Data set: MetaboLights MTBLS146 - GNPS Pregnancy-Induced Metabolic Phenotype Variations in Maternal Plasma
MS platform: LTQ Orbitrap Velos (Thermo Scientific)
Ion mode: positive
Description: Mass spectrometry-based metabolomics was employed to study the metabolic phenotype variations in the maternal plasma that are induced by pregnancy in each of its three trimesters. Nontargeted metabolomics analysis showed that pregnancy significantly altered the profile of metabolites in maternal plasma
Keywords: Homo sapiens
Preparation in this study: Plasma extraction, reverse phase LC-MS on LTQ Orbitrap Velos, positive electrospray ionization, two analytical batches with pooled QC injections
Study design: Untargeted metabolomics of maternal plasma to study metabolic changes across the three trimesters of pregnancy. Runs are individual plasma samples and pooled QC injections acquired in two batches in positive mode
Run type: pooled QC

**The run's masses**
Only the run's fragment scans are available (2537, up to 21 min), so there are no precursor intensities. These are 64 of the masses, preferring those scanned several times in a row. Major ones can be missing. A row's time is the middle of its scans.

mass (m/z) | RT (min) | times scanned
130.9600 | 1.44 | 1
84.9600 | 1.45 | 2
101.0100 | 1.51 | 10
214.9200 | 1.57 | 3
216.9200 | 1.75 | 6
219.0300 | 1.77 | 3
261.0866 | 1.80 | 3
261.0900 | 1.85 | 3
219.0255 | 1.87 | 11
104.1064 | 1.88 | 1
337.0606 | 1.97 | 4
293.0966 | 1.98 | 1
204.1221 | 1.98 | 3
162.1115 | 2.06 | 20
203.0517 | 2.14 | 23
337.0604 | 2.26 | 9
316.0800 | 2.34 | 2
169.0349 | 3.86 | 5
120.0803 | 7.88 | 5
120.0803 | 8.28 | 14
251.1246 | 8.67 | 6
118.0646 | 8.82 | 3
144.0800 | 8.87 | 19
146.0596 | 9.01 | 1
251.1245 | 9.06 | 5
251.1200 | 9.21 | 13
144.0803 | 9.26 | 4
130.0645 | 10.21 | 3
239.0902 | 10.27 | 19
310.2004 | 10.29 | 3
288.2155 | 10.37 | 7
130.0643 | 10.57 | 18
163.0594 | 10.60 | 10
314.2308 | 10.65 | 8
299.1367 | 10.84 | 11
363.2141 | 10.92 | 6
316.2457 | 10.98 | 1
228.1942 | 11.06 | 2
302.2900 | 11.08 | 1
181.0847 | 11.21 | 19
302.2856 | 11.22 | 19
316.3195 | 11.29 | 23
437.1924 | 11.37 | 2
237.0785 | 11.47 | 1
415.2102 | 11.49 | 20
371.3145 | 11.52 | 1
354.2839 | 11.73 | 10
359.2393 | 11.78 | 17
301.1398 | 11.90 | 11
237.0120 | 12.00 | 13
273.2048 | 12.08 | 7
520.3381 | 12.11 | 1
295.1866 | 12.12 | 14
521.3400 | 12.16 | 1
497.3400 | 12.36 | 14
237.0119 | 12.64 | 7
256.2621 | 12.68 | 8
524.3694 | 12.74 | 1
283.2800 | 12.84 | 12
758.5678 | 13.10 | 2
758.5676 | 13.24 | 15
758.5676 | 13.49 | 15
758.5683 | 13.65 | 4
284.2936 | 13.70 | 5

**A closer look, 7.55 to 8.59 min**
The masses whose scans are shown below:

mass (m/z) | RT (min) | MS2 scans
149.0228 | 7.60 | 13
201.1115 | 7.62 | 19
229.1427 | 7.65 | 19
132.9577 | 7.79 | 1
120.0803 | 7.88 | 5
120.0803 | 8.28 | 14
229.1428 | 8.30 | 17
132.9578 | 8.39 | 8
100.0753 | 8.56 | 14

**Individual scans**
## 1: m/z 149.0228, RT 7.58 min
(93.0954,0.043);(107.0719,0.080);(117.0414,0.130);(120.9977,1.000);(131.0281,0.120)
Ion formula probably C8H5O3+. This scan alone may not settle the call. Some main peaks are unassigned, so the spectrum may be mixed.

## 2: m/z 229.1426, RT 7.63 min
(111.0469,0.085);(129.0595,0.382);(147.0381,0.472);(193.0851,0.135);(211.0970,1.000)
Ion formula probably C12H21O4+. This scan alone may not settle the call. Some main peaks are unassigned, so the spectrum may be mixed.

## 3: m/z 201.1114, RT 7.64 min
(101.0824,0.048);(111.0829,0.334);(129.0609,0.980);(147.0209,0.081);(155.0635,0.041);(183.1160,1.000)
Ion formula probably C10H17O4+. This scan alone may not settle the call. Some main peaks are unassigned, so the spectrum may be mixed.

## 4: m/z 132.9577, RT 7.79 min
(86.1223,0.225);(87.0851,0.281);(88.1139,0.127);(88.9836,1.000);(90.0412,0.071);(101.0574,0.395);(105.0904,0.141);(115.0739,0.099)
Reads as inorganic or metal-containing ion. This scan alone may not settle the call.

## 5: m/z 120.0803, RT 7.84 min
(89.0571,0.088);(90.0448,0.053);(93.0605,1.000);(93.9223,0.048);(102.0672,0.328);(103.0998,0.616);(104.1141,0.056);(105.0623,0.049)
Ion formula probably C8H10N+. This scan alone may not settle the call. Some main peaks are unassigned, so the spectrum may be mixed.

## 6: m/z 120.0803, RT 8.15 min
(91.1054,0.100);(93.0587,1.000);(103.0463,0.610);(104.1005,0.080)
Ion formula probably C8H10N+. This scan alone may not settle the call.

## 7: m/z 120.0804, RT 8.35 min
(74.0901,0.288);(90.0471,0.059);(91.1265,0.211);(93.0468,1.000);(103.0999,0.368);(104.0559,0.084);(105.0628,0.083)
Ion formula probably C8H10N+. This scan alone may not settle the call. Some main peaks are unassigned, so the spectrum may be mixed.

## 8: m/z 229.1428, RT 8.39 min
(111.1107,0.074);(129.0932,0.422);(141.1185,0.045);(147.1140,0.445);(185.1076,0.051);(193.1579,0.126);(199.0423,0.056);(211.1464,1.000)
Ion formula probably C12H21O4+. This scan alone may not settle the call. Some main peaks are unassigned, so the spectrum may be mixed.

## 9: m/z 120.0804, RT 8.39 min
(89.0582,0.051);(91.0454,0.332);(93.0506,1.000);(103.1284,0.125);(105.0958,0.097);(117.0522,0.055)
Ion formula probably C8H10N+. This scan alone may not settle the call. Some main peaks are unassigned, so the spectrum may be mixed.

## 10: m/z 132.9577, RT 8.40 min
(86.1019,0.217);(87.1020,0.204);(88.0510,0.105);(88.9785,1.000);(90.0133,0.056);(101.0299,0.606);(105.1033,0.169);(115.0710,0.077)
Reads as inorganic or metal-containing ion. This scan alone may not settle the call.

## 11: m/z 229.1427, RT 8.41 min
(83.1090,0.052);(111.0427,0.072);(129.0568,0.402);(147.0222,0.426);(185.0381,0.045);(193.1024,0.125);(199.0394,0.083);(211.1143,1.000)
Ion formula probably C12H21O4+. This scan alone may not settle the call. Some main peaks are unassigned, so the spectrum may be mixed.

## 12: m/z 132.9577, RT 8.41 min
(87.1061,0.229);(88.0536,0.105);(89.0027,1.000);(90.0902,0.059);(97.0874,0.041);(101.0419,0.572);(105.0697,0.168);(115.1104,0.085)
Reads as inorganic or metal-containing ion. This scan alone may not settle the call.

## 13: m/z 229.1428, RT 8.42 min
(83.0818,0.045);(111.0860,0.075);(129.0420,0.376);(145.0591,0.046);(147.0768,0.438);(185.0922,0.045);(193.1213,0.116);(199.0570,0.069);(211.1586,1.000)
Ion formula probably C12H21O4+. This scan alone may not settle the call. Some main peaks are unassigned, so the spectrum may be mixed.

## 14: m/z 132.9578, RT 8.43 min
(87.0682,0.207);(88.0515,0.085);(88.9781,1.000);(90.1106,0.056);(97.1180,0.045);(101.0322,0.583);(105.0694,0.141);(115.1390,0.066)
Reads as inorganic or metal-containing ion. This scan alone may not settle the call.

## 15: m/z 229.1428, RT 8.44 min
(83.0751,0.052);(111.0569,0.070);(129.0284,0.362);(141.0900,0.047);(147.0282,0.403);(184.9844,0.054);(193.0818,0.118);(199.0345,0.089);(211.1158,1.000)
Ion formula probably C12H21O4+. This scan alone may not settle the call. Some main peaks are unassigned, so the spectrum may be mixed.

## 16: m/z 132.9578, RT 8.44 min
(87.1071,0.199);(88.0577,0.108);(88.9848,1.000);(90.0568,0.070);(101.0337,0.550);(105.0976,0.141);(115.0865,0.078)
Reads as inorganic or metal-containing ion. This scan alone may not settle the call.

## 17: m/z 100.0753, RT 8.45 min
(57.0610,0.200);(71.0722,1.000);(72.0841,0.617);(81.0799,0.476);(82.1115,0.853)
Composition C5H10NO+; not identified further.

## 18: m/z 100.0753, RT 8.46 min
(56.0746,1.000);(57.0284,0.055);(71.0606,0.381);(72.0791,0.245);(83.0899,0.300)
Ion formula probably C5H10NO+. Some main peaks are unassigned, so the spectrum may be mixed.

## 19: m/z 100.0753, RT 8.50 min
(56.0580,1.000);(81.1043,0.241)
Ion formula probably C5H10NO+. This scan alone may not settle the call. Some main peaks are unassigned, so the spectrum may be mixed.

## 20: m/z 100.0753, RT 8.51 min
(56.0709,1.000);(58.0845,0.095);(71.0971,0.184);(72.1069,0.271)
Ion formula probably C5H10NO+. This scan alone may not settle the call. Some main peaks are unassigned, so the spectrum may be mixed.

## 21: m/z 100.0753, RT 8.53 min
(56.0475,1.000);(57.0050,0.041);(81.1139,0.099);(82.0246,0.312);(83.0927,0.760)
Ion formula probably C5H10NO+. This scan alone may not settle the call. Some main peaks are unassigned, so the spectrum may be mixed.

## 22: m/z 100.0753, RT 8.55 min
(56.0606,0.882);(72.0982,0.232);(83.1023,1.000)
Ion formula probably C5H10NO+. This scan alone may not settle the call. Some main peaks are unassigned, so the spectrum may be mixed.

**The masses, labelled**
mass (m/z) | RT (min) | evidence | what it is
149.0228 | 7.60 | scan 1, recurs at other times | tentatively C8H5O3+ (the spectrum may be mixed) (perhaps background, or a peak's tail)
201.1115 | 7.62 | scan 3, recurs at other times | tentatively C10H17O4+ (the spectrum may be mixed) (perhaps background, or a peak's tail)
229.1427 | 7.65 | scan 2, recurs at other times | tentatively C12H21O4+ (the spectrum may be mixed) (perhaps background, or a peak's tail)
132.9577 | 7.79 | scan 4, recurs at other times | probably an inorganic or metal-containing ion (perhaps background, or a peak's tail)
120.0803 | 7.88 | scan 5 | tentatively C8H10N+ (the spectrum may be mixed)
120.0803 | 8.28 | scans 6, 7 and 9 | tentatively C8H10N+
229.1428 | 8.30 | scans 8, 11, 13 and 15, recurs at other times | tentatively C12H21O4+ (the spectrum may be mixed) (perhaps background, or a peak's tail)
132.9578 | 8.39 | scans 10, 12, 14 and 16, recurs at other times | probably an inorganic or metal-containing ion (perhaps background, or a peak's tail)
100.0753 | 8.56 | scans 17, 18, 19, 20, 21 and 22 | probably C5H10NO+